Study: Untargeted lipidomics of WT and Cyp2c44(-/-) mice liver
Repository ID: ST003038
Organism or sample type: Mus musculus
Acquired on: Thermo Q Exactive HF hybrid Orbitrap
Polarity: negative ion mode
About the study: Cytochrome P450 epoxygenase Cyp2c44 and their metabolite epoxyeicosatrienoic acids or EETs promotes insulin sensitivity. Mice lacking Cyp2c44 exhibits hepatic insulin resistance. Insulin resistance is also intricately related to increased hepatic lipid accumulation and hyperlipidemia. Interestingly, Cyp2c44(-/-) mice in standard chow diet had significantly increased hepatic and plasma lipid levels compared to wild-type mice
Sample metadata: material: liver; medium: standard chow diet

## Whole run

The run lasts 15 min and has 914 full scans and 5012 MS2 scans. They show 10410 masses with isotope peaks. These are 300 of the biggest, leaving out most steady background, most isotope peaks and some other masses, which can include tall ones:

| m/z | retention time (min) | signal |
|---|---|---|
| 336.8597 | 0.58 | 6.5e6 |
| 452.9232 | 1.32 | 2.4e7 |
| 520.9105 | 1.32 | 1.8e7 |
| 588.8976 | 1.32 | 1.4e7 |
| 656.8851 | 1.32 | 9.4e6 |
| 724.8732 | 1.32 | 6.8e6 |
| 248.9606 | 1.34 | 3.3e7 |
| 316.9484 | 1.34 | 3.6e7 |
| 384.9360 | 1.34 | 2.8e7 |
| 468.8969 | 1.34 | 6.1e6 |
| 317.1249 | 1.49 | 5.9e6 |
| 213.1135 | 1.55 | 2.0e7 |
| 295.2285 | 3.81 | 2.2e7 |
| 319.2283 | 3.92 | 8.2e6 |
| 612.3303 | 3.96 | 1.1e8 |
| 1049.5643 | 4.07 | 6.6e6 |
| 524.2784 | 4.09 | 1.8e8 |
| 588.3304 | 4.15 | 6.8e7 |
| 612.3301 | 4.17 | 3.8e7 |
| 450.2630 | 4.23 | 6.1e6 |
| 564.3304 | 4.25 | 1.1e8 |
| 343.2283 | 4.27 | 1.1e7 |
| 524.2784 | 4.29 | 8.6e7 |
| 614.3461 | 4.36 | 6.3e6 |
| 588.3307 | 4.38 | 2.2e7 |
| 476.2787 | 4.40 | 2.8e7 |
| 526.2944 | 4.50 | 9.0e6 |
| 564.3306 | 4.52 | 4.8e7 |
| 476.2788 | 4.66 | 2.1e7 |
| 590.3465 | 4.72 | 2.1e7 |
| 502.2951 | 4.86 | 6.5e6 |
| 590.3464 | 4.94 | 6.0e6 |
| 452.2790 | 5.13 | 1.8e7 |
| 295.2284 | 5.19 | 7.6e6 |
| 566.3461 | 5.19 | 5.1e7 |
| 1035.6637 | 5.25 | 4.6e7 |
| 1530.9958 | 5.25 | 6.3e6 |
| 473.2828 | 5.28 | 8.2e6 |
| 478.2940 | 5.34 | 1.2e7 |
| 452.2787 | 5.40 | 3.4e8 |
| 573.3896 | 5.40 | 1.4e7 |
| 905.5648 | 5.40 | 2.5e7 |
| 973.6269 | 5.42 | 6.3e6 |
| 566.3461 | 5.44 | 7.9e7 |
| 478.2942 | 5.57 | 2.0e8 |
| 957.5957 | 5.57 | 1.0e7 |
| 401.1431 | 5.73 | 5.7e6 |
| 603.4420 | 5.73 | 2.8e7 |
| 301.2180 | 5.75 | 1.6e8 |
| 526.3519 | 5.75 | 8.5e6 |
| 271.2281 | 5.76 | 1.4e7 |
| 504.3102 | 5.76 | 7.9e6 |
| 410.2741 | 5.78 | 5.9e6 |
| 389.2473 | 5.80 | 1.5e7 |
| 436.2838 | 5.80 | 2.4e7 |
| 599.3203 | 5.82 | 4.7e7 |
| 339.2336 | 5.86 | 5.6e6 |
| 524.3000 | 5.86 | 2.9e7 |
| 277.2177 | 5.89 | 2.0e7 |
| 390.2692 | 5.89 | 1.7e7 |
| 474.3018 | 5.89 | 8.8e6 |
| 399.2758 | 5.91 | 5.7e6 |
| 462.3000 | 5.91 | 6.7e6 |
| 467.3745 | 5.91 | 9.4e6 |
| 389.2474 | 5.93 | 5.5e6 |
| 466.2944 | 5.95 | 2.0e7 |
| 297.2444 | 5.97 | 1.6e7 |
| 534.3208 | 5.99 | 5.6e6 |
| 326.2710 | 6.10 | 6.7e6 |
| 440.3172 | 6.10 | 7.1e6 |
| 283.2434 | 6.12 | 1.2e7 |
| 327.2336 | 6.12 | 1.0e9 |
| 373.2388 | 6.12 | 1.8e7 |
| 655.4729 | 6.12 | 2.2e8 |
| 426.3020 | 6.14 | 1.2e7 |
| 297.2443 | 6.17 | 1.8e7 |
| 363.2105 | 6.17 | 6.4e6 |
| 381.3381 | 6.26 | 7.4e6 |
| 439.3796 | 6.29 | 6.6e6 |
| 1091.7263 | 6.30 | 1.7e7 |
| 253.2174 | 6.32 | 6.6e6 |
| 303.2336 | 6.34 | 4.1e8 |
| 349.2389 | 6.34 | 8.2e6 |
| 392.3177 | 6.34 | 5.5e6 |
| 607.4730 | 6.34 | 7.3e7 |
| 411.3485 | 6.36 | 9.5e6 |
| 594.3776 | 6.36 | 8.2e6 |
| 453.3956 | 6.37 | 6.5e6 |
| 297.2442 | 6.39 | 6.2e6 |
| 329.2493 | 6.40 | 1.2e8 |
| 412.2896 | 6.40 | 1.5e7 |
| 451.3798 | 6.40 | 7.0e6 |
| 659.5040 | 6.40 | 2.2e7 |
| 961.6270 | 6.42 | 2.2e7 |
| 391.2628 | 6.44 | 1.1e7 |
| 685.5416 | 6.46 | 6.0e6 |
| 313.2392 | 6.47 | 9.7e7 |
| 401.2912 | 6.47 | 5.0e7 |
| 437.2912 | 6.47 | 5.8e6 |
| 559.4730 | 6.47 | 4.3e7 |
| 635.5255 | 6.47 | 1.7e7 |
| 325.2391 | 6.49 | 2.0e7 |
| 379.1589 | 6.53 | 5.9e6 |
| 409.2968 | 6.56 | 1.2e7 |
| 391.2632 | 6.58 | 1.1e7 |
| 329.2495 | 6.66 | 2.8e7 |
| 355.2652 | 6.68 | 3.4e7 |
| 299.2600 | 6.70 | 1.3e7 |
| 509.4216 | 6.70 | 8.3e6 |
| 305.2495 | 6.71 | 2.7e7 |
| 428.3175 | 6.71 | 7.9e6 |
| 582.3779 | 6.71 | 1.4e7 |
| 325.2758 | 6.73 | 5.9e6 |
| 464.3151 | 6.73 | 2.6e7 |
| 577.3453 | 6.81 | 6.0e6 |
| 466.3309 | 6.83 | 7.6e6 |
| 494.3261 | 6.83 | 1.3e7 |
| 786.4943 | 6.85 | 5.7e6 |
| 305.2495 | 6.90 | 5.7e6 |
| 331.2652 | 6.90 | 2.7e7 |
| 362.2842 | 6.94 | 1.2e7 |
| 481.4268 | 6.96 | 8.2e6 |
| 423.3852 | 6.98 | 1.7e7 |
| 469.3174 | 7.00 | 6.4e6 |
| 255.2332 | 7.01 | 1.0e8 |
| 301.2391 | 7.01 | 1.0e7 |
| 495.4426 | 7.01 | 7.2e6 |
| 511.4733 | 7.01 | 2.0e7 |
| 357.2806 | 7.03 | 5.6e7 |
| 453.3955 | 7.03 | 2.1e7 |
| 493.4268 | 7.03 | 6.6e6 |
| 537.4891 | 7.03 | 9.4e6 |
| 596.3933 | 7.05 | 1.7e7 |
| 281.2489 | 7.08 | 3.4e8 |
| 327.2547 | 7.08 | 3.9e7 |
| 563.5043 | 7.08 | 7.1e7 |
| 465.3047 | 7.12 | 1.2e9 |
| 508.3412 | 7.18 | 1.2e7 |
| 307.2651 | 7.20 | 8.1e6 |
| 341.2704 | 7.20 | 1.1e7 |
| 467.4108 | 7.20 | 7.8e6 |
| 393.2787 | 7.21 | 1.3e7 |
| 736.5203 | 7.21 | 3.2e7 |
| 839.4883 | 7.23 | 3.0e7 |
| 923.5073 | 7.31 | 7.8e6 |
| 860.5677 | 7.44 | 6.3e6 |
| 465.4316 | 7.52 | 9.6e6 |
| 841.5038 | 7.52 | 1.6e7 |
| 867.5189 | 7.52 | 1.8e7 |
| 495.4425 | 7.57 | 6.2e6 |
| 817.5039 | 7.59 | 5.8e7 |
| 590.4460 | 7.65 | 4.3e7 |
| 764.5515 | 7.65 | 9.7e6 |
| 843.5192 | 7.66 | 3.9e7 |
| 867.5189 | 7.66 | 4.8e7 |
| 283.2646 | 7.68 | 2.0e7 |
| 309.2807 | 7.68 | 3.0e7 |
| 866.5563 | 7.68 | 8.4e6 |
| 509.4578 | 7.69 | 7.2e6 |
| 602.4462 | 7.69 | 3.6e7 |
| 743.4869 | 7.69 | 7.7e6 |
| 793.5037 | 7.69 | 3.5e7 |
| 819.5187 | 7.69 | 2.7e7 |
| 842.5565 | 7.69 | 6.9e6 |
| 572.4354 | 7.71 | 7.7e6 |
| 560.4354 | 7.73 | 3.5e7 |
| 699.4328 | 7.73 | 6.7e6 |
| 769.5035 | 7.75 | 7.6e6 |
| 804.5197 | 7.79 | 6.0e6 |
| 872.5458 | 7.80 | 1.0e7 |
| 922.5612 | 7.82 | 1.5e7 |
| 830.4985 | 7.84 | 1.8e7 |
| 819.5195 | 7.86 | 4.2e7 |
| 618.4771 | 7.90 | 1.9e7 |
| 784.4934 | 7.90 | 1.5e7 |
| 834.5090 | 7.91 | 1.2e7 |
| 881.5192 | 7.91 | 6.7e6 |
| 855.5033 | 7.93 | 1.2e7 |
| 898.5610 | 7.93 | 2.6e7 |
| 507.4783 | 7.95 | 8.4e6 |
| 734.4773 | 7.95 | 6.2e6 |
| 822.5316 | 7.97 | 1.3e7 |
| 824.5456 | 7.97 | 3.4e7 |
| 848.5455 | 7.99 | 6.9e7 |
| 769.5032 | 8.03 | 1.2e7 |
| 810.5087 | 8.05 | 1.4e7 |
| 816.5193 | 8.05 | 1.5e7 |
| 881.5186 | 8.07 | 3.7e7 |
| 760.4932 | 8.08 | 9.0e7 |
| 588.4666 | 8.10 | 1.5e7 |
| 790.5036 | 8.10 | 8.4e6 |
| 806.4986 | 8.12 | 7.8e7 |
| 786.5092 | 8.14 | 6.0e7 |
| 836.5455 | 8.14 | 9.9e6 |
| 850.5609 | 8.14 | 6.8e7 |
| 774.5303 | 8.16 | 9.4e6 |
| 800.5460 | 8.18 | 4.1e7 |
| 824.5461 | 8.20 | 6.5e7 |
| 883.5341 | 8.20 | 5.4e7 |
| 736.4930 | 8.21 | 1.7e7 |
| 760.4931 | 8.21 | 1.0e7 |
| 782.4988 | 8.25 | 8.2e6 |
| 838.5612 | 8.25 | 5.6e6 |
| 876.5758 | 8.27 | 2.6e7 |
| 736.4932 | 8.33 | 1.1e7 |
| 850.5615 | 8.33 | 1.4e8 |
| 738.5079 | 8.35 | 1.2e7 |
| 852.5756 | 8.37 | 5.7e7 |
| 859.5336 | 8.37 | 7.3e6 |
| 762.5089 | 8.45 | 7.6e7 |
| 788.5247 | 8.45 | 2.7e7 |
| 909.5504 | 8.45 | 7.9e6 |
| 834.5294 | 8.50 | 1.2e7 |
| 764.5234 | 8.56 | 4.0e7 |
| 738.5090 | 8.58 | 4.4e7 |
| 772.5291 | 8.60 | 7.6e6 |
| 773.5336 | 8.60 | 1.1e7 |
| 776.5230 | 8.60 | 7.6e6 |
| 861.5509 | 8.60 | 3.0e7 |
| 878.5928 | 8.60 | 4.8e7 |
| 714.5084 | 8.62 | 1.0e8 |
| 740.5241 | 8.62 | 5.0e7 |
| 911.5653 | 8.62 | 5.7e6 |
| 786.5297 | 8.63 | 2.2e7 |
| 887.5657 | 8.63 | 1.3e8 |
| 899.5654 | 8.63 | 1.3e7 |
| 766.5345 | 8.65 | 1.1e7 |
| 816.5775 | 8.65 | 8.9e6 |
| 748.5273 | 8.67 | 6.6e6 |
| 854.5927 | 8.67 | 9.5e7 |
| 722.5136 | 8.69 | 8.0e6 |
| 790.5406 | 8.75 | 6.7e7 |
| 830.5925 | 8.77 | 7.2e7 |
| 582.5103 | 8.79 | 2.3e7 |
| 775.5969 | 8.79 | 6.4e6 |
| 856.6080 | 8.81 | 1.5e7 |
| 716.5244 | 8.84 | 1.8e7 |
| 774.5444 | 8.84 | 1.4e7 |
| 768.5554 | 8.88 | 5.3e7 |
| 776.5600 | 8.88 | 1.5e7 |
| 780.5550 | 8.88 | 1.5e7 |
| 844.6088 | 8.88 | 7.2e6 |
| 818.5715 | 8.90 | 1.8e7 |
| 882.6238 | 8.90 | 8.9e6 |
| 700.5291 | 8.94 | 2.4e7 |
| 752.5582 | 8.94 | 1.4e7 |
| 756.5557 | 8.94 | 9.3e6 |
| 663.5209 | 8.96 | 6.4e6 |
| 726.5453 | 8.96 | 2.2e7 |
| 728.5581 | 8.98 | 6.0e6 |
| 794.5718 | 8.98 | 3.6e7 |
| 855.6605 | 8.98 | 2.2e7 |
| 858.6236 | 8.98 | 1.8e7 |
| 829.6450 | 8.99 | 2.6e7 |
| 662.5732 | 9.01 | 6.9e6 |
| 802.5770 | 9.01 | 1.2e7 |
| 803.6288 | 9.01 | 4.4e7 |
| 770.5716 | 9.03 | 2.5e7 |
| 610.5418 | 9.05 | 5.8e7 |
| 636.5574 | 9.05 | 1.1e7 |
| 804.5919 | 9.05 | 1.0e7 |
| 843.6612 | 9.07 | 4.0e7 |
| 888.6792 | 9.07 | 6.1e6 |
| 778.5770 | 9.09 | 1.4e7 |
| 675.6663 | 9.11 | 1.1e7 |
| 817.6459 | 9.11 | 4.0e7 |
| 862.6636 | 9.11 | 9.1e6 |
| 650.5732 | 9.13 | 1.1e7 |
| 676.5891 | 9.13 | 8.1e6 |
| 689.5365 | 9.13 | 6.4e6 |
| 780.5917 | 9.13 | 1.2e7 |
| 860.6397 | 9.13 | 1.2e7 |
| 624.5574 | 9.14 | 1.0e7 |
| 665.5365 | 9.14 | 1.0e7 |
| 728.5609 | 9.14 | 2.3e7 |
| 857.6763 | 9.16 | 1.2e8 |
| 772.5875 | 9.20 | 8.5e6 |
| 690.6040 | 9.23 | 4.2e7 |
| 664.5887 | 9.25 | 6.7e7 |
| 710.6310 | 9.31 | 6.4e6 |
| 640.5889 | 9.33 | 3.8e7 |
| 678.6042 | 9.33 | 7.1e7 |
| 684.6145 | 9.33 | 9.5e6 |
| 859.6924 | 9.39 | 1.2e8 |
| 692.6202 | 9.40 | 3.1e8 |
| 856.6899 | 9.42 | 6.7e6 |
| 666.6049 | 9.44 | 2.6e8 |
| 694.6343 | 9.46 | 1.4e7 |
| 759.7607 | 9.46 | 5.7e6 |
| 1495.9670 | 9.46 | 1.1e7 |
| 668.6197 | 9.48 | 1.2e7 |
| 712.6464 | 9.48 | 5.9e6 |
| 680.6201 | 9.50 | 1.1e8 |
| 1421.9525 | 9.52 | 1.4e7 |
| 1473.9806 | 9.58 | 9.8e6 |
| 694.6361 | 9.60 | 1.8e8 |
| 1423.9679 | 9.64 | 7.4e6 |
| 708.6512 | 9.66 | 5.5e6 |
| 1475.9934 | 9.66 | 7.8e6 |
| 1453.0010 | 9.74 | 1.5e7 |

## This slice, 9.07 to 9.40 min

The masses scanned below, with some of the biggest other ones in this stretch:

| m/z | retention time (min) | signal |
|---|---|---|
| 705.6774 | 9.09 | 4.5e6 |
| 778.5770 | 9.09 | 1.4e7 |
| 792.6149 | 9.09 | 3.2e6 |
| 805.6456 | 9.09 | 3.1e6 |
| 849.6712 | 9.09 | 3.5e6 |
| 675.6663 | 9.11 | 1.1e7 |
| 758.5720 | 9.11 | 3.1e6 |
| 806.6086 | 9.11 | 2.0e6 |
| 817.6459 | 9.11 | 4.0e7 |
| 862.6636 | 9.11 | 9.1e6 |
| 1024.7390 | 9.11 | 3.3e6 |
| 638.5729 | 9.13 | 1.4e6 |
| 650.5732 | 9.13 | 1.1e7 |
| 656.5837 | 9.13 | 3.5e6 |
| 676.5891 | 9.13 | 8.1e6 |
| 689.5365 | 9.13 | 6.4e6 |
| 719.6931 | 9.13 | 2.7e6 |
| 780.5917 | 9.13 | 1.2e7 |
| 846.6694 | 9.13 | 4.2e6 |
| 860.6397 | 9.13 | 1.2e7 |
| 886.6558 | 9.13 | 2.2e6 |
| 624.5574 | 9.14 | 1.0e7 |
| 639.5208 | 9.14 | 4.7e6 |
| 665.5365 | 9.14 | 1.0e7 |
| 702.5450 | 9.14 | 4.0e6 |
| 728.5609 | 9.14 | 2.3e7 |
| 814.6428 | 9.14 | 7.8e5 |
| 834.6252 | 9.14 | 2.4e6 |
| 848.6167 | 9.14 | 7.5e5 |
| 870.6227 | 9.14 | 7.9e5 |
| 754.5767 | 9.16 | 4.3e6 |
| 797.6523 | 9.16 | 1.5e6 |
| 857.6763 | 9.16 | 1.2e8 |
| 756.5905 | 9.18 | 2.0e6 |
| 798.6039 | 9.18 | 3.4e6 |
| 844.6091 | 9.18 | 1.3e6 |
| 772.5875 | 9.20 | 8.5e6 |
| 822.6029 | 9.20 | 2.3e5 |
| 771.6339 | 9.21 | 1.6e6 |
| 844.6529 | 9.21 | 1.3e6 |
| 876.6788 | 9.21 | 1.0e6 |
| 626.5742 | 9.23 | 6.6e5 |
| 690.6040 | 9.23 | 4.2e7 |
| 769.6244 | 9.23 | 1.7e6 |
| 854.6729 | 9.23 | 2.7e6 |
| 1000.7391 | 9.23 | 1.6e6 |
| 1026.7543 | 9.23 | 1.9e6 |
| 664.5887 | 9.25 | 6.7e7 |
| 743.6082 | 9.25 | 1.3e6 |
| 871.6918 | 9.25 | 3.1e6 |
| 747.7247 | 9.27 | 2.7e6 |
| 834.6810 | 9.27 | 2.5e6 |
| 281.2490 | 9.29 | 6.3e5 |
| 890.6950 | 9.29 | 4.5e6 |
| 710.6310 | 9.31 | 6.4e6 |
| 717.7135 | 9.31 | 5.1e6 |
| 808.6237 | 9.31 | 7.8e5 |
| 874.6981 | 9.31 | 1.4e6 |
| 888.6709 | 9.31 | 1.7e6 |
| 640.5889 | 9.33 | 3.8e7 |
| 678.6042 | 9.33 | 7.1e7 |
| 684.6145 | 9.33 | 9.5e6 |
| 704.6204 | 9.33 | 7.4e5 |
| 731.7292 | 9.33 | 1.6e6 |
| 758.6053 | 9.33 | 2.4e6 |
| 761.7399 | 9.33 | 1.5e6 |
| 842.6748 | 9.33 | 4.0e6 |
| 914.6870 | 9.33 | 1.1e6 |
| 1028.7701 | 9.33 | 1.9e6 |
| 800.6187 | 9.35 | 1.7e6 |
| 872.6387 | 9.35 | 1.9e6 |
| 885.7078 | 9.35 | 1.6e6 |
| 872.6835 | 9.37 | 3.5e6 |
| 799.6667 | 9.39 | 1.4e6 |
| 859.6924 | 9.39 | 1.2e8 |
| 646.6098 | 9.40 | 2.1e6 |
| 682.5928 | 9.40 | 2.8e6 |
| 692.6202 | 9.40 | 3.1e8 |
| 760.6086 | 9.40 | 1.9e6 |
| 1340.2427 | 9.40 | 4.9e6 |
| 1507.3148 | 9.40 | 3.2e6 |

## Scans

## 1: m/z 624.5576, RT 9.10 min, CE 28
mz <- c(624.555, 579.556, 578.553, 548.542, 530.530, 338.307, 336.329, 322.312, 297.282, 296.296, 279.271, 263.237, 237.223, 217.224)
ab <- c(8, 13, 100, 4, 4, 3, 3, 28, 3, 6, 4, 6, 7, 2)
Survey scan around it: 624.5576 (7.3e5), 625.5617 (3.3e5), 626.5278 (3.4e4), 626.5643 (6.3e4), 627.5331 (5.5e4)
Composition C38H74NO5-; not identified further. Estimated probability 1.00.
Peaks: 624.555 C38H74NO5- precursor; 578.553 C37H72NO3- (CH2O2 lost); 548.542 C36H70NO2- (C2H4O3 lost); 322.312 C21H40NO-; 296.296 C19H38NO-; 237.223 C16H29O-

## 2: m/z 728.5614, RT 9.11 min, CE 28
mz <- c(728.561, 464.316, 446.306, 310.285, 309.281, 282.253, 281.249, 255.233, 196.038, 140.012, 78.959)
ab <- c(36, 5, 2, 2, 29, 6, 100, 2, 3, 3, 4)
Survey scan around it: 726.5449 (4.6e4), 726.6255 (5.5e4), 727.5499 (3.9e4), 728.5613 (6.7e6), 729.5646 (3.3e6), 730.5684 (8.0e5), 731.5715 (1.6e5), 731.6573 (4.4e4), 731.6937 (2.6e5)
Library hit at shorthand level: PE O-36:2 | C41H80NO7P | [M-H]-.
Peaks: 728.561 C41H79NO7P- precursor; 309.281 C20H37O2-; 281.249 C18H33O2-

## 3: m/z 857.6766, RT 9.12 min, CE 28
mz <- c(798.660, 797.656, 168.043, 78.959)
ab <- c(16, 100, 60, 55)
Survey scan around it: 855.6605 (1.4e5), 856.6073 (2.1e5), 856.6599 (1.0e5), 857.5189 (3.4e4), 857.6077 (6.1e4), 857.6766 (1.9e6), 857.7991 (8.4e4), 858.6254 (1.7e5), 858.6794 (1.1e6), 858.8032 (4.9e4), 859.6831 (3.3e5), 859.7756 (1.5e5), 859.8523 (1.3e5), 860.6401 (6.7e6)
Lipid: SM 42:2;O2 (C47H93N2O6P, [M+HCOO]-).
Peaks: 797.656 C46H90N2O6P- (C2H4O2 lost); 168.043 C4H11NO4P-; 78.959 O3P-

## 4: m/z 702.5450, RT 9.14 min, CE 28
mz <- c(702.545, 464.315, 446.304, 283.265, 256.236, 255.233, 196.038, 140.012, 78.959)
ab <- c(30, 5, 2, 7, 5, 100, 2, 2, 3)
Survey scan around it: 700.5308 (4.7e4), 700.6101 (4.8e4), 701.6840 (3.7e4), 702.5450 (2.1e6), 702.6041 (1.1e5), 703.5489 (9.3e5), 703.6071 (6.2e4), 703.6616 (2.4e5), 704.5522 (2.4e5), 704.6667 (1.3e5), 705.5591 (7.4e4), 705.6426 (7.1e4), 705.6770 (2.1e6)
Composition C39H77NO7P-; not identified further. Estimated probability 0.99. Likely class: Glycerophospholipids.
Peaks: 702.545 C39H77NO7P- precursor; 464.315 C23H47NO6P-; 283.265 C18H35O2-; 255.233 C16H31O2-

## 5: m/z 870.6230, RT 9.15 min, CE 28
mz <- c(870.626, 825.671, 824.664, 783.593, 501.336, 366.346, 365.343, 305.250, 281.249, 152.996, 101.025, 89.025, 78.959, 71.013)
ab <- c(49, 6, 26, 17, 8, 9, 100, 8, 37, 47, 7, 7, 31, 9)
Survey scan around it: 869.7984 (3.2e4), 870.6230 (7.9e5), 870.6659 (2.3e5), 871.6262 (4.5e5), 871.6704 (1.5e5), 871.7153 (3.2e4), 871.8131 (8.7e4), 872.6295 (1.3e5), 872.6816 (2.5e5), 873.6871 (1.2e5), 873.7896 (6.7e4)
Level 3: PS 18:1_24:1 | C48H90NO10P | [M-H]-.
Peaks: 870.626 C48H89NO10P- precursor; 783.593 C45H84O8P- (C3H5NO2 lost); 501.336 C27H50O6P-; 365.343 C24H45O2-; 305.250 C20H33O2-; 281.249 C18H33O2-; 152.996 C3H6O5P-; 101.025 C4H5O3-; 89.025 C3H5O3-; 78.959 O3P-; 71.013 C3H3O2-

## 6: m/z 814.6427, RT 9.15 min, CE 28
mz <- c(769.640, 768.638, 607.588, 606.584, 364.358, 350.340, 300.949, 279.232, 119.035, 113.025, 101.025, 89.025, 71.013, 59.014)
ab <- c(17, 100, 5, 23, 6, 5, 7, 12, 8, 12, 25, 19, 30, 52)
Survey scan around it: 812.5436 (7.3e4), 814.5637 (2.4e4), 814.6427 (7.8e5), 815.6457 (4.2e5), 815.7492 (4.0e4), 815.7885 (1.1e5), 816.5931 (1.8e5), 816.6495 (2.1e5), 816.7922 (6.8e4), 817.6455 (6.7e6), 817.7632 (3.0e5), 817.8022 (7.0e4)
Composition C46H88NO10-; not identified further. Estimated probability 0.95.
Peaks: 768.638 C45H86NO8- (CH2O2 lost); 606.584 C39H76NO3-; 364.358 C24H46NO-; 279.232 C18H31O2-; 119.035 C4H7O4-; 113.025 C5H5O3-; 101.025 C4H5O3-; 89.025 C3H5O3-; 71.013 C3H3O2-; 59.014 C2H3O2-

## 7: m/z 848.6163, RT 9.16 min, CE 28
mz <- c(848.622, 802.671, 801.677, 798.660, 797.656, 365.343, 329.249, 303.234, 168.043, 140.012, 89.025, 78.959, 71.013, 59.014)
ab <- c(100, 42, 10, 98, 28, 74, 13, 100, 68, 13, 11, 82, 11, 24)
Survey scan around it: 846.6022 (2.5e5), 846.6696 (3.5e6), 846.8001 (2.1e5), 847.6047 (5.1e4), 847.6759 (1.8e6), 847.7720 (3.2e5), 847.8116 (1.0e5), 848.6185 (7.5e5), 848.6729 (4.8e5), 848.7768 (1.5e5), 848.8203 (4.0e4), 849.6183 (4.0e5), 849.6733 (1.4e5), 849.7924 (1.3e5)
Fragments are those of a phosphatidylethanolamine. Mass fits PE 20:4_24:1, C49H88NO8P, as [M-H]-.
Peaks: 848.622 C49H87NO8P- precursor; 365.343 C24H45O2-; 329.249 C22H33O2-; 303.234 C20H31O2-; 168.043 C4H11NO4P-; 140.012 C2H7NO4P-; 89.025 C3H5O3-; 78.959 O3P-; 71.013 C3H3O2-; 59.014 C2H3O2-

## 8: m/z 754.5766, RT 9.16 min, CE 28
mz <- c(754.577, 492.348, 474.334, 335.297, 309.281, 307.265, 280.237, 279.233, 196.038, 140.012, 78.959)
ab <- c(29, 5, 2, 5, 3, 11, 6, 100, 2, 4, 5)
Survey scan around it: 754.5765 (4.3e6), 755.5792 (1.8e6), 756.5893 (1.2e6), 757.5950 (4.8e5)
Likely formula C43H82NO7P ([M-H]-, ion C43H81NO7P-). Estimated probability 0.98.
Peaks: 754.577 C43H81NO7P- precursor; 492.348 C25H51NO6P-; 335.297 C22H39O2-; 307.265 C20H35O2-; 279.233 C18H31O2-; 140.012 C2H7NO4P-; 78.959 O3P-

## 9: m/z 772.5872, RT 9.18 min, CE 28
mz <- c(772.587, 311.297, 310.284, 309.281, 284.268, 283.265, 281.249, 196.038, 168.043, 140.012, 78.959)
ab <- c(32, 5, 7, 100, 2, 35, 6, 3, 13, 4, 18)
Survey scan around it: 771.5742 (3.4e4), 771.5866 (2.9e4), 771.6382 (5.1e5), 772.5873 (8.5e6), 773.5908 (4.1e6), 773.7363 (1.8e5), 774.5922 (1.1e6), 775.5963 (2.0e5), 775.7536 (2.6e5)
[M-H]- of PE 18:0_20:1, C43H84NO8P (rule-based lipid annotation). Double-bond positions are not determined.
Peaks: 772.587 C43H83NO8P- precursor; 311.297 C20H39O2-; 309.281 C20H37O2-; 283.265 C18H35O2-; 281.249 C18H33O2-; 168.043 C4H11NO4P-; 78.959 O3P-

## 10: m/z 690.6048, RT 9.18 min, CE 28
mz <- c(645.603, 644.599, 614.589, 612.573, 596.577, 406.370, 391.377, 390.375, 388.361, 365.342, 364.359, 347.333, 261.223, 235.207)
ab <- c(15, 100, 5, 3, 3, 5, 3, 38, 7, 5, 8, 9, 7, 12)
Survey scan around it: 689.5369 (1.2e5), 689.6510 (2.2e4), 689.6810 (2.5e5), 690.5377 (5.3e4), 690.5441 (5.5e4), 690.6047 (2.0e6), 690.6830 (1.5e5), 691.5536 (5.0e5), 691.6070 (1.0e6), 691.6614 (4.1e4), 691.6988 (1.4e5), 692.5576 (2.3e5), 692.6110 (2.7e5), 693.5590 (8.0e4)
Composition C43H80NO5-; not identified further. Estimated probability 1.00.
Peaks: 644.599 C42H78NO3- (CH2O2 lost); 614.589 C41H76NO2- (C2H4O3 lost); 406.370 C26H48NO2-; 390.375 C26H48NO-; 388.361 C26H46NO-; 365.342 C24H45O2-; 364.359 C24H46NO-; 347.333 C24H43O-; 261.223 C18H29O-; 235.207 C16H27O-

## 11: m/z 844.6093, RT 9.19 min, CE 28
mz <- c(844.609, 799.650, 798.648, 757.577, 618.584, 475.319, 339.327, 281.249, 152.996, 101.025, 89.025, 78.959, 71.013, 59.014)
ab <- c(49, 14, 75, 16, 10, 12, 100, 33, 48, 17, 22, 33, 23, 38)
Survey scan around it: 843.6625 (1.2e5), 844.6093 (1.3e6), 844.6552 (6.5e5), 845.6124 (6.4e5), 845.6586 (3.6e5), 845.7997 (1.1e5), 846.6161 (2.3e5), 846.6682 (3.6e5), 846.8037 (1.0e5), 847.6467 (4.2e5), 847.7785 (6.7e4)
The fragments point to phosphatidylserine: PS 18:1_22:0, C46H88NO10P, [M-H]-.
Peaks: 844.609 C46H87NO10P- precursor; 757.577 C43H82O8P- (C3H5NO2 lost); 618.584 C40H76NO3-; 475.319 C25H48O6P-; 339.327 C22H43O2-; 281.249 C18H33O2-; 152.996 C3H6O5P-; 101.025 C4H5O3-; 89.025 C3H5O3-; 78.959 O3P-; 71.013 C3H3O2-; 59.014 C2H3O2-

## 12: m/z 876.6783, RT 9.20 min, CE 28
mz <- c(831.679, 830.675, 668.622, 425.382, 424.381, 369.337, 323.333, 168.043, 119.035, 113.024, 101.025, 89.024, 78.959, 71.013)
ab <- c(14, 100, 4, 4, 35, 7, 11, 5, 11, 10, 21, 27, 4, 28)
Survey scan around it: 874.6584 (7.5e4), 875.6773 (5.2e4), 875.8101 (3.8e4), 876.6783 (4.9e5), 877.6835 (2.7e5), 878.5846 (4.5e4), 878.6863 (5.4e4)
Composition C48H94NO12-; not identified further. Estimated probability 0.91.
Peaks: 830.675 C47H92NO10- (CH2O2 lost); 424.381 C26H50NO3-; 369.337 C23H45O3-; 323.333 C22H43O-; 119.035 C4H7O4-; 113.024 C5H5O3-; 101.025 C4H5O3-; 89.024 C3H5O3-; 71.013 C3H3O2-

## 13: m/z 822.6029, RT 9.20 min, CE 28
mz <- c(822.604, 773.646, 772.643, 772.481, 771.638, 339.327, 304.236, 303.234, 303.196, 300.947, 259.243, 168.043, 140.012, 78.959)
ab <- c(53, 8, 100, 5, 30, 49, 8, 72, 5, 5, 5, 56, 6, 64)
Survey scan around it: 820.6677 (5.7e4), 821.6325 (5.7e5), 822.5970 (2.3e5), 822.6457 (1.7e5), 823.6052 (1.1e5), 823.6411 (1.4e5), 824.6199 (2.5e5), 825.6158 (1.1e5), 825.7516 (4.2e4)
Fragments are those of a phosphatidylethanolamine. Mass fits PE 20:4_22:0, C47H86NO8P, as [M-H]-.
Peaks: 822.604 C47H85NO8P- precursor; 339.327 C22H43O2-; 303.234 C20H31O2-; 303.196 C19H27O3-; 259.243 C19H31-; 168.043 C4H11NO4P-; 140.012 C2H7NO4P-; 78.959 O3P-

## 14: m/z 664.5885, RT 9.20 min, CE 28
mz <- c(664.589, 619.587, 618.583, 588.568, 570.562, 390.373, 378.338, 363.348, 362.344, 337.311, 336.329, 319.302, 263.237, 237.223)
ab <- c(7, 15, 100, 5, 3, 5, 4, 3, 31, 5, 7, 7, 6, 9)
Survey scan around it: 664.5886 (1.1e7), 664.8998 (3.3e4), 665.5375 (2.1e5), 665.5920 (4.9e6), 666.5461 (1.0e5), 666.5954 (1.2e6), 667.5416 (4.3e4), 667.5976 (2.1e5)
Composition C41H78NO5-; not identified further. Estimated probability 1.00. Likely class: Sphingolipids.
Peaks: 664.589 C41H78NO5- precursor; 618.583 C40H76NO3- (CH2O2 lost); 390.373 C26H48NO-; 378.338 C24H44NO2-; 362.344 C24H44NO-; 337.311 C22H41O2-; 336.329 C22H42NO-; 319.302 C22H39O-; 237.223 C16H29O-

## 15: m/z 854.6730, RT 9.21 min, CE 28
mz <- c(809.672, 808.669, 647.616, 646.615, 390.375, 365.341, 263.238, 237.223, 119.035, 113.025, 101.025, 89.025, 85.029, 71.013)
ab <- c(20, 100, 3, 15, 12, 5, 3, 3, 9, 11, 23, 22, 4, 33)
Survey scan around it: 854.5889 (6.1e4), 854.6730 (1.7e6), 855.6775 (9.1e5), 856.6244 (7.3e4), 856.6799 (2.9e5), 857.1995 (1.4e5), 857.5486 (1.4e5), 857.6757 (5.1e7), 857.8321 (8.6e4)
Composition C49H92NO10-; not identified further. Estimated probability 1.00.
Peaks: 808.669 C48H90NO8- (CH2O2 lost); 646.615 C42H80NO3-; 390.375 C26H48NO-; 119.035 C4H7O4-; 113.025 C5H5O3-; 101.025 C4H5O3-; 89.025 C3H5O3-; 71.013 C3H3O2-

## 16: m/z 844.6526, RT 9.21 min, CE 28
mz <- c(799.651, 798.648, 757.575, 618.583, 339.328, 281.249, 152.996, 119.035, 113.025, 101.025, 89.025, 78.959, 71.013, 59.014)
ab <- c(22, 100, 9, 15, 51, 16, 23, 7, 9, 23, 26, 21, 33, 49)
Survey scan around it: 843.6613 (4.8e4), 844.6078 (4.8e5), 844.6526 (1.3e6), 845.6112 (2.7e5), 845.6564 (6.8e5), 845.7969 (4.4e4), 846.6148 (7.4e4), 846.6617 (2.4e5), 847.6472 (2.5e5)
Composition C47H90NO11-; not identified further. Estimated probability 0.93.
Peaks: 798.648 C46H88NO9- (CH2O2 lost); 618.583 C40H76NO3-; 339.328 C22H43O2-; 281.249 C18H33O2-; 119.035 C4H7O4-; 113.025 C5H5O3-; 101.025 C4H5O3-; 89.025 C3H5O3-; 71.013 C3H3O2-; 59.014 C2H3O2-

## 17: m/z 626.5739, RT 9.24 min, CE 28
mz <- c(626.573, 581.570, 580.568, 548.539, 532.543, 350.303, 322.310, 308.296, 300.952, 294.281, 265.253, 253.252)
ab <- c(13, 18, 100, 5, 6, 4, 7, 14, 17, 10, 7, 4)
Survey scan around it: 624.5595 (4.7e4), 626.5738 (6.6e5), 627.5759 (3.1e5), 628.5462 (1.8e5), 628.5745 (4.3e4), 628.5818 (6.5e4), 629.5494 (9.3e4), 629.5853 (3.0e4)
Precursor loses CH2O2 to 580.568. Formula candidates: C38H76NO5- 0.91. Under C38H76NO5-: fragments: 580.568 C37H74NO3-, 308.296 C20H38NO-, 294.281 C19H36NO-, 265.253 C18H33O-. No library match.

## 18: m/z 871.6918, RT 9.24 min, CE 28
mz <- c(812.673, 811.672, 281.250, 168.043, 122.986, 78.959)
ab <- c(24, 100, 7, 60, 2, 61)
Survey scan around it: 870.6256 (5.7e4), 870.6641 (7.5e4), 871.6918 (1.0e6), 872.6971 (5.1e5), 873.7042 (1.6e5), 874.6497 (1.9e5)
Fragments are those of a sphingomyelin. Mass fits SM 43:2;O2, C48H95N2O6P, as [M+HCOO]-.
Peaks: 811.672 C47H92N2O6P- (C2H4O2 lost); 281.250 C18H33O2-; 168.043 C4H11NO4P-; 78.959 O3P-

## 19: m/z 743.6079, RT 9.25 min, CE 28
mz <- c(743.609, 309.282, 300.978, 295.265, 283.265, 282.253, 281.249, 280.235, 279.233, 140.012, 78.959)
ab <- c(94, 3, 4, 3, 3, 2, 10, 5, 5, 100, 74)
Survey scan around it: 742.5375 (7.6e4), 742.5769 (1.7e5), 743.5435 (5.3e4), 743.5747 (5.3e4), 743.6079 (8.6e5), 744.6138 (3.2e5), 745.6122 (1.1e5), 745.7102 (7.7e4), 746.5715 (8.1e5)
Likely formula C42H85N2O6P ([M-H]-, ion C42H84N2O6P-). Estimated probability 0.94. Likely class: Organic phosphoric acids and derivatives.
Peaks: 743.609 C42H84N2O6P- precursor; 281.249 C18H33O2-; 279.233 C18H31O2-; 140.012 C2H7NO4P-; 78.959 O3P-

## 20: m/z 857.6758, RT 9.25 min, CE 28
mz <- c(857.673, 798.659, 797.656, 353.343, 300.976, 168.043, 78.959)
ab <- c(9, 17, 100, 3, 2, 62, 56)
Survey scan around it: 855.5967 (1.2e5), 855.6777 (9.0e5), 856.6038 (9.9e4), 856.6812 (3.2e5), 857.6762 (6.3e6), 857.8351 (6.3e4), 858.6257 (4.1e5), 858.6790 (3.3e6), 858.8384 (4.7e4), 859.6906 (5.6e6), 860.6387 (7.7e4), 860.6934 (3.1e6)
Fragments are those of a sphingomyelin. Mass fits SM 42:2;O2, C47H93N2O6P, as [M+HCOO]-. Sum composition; the individual chains are not resolved.
Peaks: 857.673 C48H94N2O8P- precursor; 797.656 C46H90N2O6P- (C2H4O2 lost); 168.043 C4H11NO4P-; 78.959 O3P-

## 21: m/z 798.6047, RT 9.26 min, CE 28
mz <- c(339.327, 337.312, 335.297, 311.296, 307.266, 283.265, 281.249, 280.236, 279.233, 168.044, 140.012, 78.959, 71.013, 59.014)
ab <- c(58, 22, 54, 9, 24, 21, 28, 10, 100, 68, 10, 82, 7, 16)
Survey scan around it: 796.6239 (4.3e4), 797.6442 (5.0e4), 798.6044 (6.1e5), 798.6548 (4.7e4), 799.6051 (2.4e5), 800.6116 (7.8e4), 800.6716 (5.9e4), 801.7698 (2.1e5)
Lipid: PE 40:2 (C45H86NO8P, [M-H]-).
Peaks: 339.327 C22H43O2-; 337.312 C22H41O2-; 335.297 C22H39O2-; 311.296 C20H39O2-; 307.266 C20H35O2-; 283.265 C18H35O2-; 281.249 C18H33O2-; 279.233 C18H31O2-; 168.044 C4H11NO4P-; 140.012 C2H7NO4P-; 78.959 O3P-; 71.013 C3H3O2-; 59.014 C2H3O2-

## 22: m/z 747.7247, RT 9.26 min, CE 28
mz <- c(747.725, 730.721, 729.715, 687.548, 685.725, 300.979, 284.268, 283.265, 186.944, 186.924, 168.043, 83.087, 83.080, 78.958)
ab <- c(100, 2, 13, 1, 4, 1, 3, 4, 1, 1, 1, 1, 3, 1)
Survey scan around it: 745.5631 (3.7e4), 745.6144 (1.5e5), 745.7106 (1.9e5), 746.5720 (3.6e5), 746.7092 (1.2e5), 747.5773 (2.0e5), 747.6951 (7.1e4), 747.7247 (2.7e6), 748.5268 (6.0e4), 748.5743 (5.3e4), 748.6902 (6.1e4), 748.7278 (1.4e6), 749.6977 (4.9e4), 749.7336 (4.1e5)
Likely formula C49H96O4 ([M-H]-, ion C49H95O4-). Estimated probability 0.93.
Possible structures for C49H96O4 [M-H]- (probability): nonatetracontanedioic acid, O=C(O)CCCCCCCCCCCCCCCCCCCCCCCCCCCCCCCCCCCCCCCCCCCCCCCC(=O)O, p=0.18; 2,2-bis(18-methylnonadecyl)nonanedioic acid, CC(C)CCCCCCCCCCCCCCCCCC(CCCCCCCCCCCCCCCCCC(C)C)(CCCCCCC(=O)O)C(=O)O, p=0.15; not listed, p=0.67
Peaks: 747.725 C49H95O4- precursor; 729.715 C49H93O3- (H2O lost); 685.725 C48H93O- (CH2O3 lost); 283.265 C18H35O2-; 83.087 C6H11-

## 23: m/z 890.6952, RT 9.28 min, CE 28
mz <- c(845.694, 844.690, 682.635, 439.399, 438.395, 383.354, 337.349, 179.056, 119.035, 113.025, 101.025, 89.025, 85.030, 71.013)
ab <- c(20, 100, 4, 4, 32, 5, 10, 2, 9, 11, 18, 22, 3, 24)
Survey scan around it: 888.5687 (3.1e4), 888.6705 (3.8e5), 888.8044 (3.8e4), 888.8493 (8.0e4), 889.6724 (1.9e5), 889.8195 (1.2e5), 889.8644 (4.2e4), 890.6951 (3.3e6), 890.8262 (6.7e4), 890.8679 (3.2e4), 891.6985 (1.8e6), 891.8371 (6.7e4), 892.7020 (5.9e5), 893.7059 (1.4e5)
Composition C49H96NO12-; not identified further. Estimated probability 0.97.
Peaks: 844.690 C48H94NO10- (CH2O2 lost); 682.635 C42H84NO5-; 438.395 C27H52NO3-; 383.354 C24H47O3-; 337.349 C23H45O-; 119.035 C4H7O4-; 113.025 C5H5O3-; 101.025 C4H5O3-; 89.025 C3H5O3-; 71.013 C3H3O2-

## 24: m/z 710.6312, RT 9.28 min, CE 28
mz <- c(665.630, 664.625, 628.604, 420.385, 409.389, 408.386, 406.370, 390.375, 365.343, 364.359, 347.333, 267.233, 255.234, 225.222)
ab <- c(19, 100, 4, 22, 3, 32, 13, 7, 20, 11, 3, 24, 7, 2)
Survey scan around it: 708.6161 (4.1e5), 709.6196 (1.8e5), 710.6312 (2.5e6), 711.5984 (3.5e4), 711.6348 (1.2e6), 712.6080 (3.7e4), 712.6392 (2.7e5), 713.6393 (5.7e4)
Composition C43H84NO6-; not identified further. Estimated probability 1.00.
Peaks: 664.625 C42H82NO4- (CH2O2 lost); 420.385 C27H50NO2-; 408.386 C26H50NO2-; 406.370 C26H48NO2-; 390.375 C26H48NO-; 365.343 C24H45O2-; 364.359 C24H46NO-; 267.233 C17H31O2-; 255.234 C16H31O2-

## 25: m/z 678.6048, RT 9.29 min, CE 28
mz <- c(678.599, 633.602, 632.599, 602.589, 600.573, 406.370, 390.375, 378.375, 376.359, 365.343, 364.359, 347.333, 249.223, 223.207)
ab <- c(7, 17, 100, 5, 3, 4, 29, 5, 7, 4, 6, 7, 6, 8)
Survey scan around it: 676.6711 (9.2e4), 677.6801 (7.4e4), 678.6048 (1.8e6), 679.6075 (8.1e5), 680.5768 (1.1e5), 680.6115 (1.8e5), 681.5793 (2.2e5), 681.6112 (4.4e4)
Composition C42H80NO5-; not identified further. Estimated probability 1.00. Likely class: Sphingolipids.
Peaks: 678.599 C42H80NO5- precursor; 632.599 C41H78NO3- (CH2O2 lost); 602.589 C40H76NO2- (C2H4O3 lost); 390.375 C26H48NO-; 378.375 C25H48NO-; 376.359 C25H46NO-; 365.343 C24H45O2-; 364.359 C24H46NO-; 347.333 C24H43O-; 249.223 C17H29O-; 223.207 C15H27O-

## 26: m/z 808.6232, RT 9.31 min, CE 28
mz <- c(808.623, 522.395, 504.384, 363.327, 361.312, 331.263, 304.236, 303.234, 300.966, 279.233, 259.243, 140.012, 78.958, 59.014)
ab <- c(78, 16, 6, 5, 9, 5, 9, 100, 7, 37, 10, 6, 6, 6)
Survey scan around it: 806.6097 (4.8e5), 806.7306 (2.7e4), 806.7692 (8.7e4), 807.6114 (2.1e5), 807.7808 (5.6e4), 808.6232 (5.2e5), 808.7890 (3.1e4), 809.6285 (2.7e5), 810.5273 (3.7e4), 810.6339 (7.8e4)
Likely formula C47H88NO7P ([M-H]-, ion C47H87NO7P-). Estimated probability 0.92.
Peaks: 808.623 C47H87NO7P- precursor; 522.395 C27H57NO6P-; 504.384 C27H55NO5P-; 363.327 C24H43O2-; 361.312 C24H41O2-; 303.234 C20H31O2-; 279.233 C18H31O2-; 259.243 C19H31-; 140.012 C2H7NO4P-; 78.958 O3P-; 59.014 C2H3O2-

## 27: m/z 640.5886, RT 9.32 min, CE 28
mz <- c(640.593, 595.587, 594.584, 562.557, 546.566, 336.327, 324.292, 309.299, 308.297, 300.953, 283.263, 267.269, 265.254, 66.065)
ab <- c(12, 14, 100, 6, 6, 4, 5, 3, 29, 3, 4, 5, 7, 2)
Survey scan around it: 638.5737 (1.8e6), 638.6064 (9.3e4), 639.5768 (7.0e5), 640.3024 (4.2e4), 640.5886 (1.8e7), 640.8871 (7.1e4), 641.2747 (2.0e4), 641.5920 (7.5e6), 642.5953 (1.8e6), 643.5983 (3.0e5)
Composition C39H78NO5-; not identified further. Estimated probability 1.00. Likely class: Sphingolipids.
Peaks: 640.593 C39H78NO5- precursor; 594.584 C38H76NO3- (CH2O2 lost); 562.557 C37H72NO2- (C2H6O3 lost); 324.292 C20H38NO2-; 308.297 C20H38NO-; 267.269 C18H35O-; 265.254 C18H33O-

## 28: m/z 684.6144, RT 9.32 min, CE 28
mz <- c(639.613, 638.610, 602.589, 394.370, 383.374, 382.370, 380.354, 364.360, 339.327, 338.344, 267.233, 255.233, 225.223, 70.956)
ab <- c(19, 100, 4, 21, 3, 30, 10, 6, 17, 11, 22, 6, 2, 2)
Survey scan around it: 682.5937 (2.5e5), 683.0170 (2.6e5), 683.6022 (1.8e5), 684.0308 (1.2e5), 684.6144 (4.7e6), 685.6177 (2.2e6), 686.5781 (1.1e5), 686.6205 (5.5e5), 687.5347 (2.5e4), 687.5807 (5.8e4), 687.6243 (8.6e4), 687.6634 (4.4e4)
Composition C41H82NO6-; not identified further. Estimated probability 1.00.
Peaks: 638.610 C40H80NO4- (CH2O2 lost); 602.589 C40H76NO2-; 394.370 C25H48NO2-; 382.370 C24H48NO2-; 380.354 C24H46NO2-; 364.360 C24H46NO-; 339.327 C22H43O2-; 338.344 C22H44NO-; 267.233 C17H31O2-; 255.233 C16H31O2-

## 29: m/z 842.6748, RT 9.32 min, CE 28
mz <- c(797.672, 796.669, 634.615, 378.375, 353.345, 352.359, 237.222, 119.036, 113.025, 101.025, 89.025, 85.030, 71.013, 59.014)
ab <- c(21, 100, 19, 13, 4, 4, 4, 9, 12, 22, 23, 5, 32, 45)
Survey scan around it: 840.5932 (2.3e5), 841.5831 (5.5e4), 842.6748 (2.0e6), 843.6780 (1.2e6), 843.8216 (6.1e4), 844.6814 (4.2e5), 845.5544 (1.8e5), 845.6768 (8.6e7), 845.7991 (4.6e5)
Composition C48H92NO10-; not identified further. Estimated probability 1.00.
Peaks: 796.669 C47H90NO8- (CH2O2 lost); 634.615 C41H80NO3-; 378.375 C25H48NO-; 353.345 C23H45O2-; 237.222 C16H29O-; 119.036 C4H7O4-; 113.025 C5H5O3-; 101.025 C4H5O3-; 89.025 C3H5O3-; 85.030 C4H5O2-; 71.013 C3H3O2-; 59.014 C2H3O2-

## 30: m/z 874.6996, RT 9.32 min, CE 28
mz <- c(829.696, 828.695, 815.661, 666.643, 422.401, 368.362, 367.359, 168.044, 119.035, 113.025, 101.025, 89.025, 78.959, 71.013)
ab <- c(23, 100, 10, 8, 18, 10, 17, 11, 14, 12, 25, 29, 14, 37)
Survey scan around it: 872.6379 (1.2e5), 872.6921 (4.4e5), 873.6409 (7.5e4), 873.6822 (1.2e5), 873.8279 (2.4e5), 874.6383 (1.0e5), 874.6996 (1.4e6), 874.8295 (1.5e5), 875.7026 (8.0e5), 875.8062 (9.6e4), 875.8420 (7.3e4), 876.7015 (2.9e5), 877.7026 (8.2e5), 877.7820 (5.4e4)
Composition C49H96NO11-; not identified further. Estimated probability 0.97.
Peaks: 828.695 C48H94NO9- (CH2O2 lost); 815.661 C47H91O10- (C2H5NO lost); 666.643 C42H84NO4-; 422.401 C27H52NO2-; 367.359 C24H47O2-; 168.044 C8H8O4-•; 119.035 C4H7O4-; 113.025 C5H5O3-; 101.025 C4H5O3-; 89.025 C3H5O3-; 71.013 C3H3O2-

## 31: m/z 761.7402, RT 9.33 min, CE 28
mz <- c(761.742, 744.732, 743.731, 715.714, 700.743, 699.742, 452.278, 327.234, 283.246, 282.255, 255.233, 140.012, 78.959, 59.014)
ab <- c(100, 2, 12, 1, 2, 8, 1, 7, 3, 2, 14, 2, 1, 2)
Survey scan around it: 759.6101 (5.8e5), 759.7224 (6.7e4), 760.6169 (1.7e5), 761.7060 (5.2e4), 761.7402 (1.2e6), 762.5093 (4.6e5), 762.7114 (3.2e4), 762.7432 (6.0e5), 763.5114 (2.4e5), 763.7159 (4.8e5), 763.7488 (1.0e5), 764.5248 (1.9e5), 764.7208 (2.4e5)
Likely formula C50H98O4 ([M-H]-, ion C50H97O4-). Estimated probability 0.94. Likely class: Fatty Acyls.
Peaks: 761.742 C50H97O4- precursor; 743.731 C50H95O3- (H2O lost); 699.742 C49H95O- (CH2O3 lost); 255.233 C16H31O2-; 59.014 C2H3O2-

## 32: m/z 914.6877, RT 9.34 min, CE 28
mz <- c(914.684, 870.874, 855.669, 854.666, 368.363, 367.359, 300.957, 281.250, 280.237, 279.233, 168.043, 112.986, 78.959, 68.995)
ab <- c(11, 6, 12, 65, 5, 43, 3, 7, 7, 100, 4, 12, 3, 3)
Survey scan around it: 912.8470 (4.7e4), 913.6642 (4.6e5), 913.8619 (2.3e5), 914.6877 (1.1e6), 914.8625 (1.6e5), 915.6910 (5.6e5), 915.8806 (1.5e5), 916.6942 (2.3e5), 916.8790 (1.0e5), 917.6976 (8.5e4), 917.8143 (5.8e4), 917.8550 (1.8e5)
phosphatidylcholine; PC 18:2_24:0; C50H96NO8P; [M+HCOO]-.
Peaks: 914.684 C51H97NO10P- precursor; 854.666 C49H93NO8P- (C2H4O2 lost); 367.359 C24H47O2-; 281.250 C18H33O2-; 279.233 C18H31O2-; 168.043 C4H11NO4P-

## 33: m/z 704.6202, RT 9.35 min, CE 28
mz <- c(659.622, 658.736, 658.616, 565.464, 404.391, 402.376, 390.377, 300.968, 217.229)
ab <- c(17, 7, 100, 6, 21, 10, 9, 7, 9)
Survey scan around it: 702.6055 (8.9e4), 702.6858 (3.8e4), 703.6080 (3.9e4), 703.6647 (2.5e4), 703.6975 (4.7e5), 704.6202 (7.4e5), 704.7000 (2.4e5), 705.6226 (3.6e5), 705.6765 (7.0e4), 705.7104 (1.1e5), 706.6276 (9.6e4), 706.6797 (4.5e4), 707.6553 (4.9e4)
Composition C44H82NO5-; not identified further. Estimated probability 1.00. Likely class: Sphingolipids.
Peaks: 659.622 C43H81NO3-•; 658.616 C43H80NO3- (CH2O2 lost); 404.391 C27H50NO-; 402.376 C27H48NO-

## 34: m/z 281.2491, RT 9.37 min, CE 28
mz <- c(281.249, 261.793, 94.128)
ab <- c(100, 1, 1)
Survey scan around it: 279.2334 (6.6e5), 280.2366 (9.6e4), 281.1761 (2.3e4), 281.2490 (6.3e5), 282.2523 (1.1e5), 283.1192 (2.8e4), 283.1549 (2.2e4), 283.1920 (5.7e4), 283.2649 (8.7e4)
Composition C18H33O2-; not identified further. This scan alone may not settle the call.

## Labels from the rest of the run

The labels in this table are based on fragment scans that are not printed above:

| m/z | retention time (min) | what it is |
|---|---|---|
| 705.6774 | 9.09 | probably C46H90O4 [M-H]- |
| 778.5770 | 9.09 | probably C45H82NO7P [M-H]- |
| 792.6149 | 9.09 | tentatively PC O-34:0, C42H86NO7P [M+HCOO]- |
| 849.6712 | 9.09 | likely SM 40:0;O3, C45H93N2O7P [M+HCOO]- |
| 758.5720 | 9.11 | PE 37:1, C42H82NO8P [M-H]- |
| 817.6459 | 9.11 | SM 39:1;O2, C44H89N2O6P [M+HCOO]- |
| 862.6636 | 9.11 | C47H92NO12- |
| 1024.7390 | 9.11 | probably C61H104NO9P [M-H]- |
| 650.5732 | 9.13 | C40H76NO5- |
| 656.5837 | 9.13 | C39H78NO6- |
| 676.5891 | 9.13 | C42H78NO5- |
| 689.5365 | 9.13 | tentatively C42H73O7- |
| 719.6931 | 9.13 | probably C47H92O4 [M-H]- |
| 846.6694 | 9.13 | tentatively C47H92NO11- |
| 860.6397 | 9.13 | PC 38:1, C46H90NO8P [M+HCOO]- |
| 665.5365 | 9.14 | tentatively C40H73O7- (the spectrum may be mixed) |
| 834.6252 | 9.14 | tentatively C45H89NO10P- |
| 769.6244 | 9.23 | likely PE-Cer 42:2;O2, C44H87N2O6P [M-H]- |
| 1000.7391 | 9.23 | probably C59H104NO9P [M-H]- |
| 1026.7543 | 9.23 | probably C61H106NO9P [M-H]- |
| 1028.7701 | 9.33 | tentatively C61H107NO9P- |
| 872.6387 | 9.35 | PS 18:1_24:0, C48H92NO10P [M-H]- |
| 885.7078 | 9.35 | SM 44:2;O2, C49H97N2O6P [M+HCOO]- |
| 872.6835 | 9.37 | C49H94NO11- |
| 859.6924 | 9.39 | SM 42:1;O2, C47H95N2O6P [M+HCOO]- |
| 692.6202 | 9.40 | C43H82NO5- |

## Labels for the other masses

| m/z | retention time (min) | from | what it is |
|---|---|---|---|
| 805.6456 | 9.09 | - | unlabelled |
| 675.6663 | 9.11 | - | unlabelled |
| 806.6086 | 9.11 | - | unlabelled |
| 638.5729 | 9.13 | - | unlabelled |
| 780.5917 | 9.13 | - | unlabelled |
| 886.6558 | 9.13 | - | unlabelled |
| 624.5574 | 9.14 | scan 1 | C38H74NO5- |
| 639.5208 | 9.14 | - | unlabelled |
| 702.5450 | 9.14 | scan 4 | C39H77NO7P- |
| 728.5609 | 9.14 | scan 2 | putatively PE O-36:2, C41H80NO7P [M-H]- |
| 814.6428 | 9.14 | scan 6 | C46H88NO10- |
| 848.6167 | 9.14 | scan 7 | PE 20:4_24:1, C49H88NO8P [M-H]- |
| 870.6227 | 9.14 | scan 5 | PS 18:1_24:1, C48H90NO10P [M-H]- |
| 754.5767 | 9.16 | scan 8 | probably C43H82NO7P [M-H]- |
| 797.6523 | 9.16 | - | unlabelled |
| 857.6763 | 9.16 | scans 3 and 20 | SM 42:2;O2, C47H93N2O6P [M+HCOO]- |
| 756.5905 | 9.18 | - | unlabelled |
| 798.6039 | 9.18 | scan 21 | PE 40:2, C45H86NO8P [M-H]- |
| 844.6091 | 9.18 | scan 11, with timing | PS 18:1_22:0, C46H88NO10P [M-H]-, though it may just be [M+HCOO]- of the molecule that gives 798.6039 (PE 40:2) |
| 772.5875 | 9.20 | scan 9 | PE 18:0_20:1, C43H84NO8P [M-H]- |
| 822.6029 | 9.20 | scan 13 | PE 20:4_22:0, C47H86NO8P [M-H]- |
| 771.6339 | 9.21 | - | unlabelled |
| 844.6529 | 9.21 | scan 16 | C47H90NO11- |
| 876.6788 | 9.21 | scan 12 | C48H94NO12- |
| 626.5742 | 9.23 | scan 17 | unlabelled |
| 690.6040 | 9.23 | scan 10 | C43H80NO5- |
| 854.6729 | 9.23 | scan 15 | C49H92NO10- |
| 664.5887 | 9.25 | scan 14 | C41H78NO5- |
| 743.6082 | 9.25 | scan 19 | probably C42H85N2O6P [M-H]- |
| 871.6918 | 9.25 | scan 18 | SM 43:2;O2, C48H95N2O6P [M+HCOO]- |
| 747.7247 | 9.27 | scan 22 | probably C49H96O4 [M-H]- |
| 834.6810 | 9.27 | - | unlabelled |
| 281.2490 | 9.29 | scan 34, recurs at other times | probably C18H33O2- (perhaps background, or a peak's tail) |
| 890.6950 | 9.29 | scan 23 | C49H96NO12- |
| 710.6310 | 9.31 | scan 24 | C43H84NO6- |
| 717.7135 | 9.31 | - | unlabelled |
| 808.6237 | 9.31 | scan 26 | probably C47H88NO7P [M-H]- |
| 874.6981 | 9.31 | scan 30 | C49H96NO11- |
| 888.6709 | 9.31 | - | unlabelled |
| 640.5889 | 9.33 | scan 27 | C39H78NO5- |
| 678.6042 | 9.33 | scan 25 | C42H80NO5- |
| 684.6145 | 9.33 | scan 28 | C41H82NO6- |
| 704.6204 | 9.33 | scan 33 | C44H82NO5- |
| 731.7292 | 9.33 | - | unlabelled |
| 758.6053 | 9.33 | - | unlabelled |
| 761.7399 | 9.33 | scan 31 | probably C50H98O4 [M-H]- |
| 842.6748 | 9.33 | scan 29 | C48H92NO10- |
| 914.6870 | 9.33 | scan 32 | PC 18:2_24:0, C50H96NO8P [M+HCOO]- |
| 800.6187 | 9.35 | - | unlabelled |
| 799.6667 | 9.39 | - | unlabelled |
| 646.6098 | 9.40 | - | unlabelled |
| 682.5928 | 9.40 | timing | probably [M+Cl]- of the molecule that gives 692.6202 (C42H81NO3) |
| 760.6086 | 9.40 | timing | probably [M+HCOO+HCOONa]- of the molecule that gives 692.6202 (C42H81NO3) |
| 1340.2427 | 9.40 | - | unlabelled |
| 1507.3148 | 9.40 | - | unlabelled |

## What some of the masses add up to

- At 9.40 min, 3 masses probably come from one molecule, C42H81NO3: 692.6202 [M+HCOO]-, 682.5928 [M+Cl]- and 760.6086 [M+HCOO+HCOONa]-.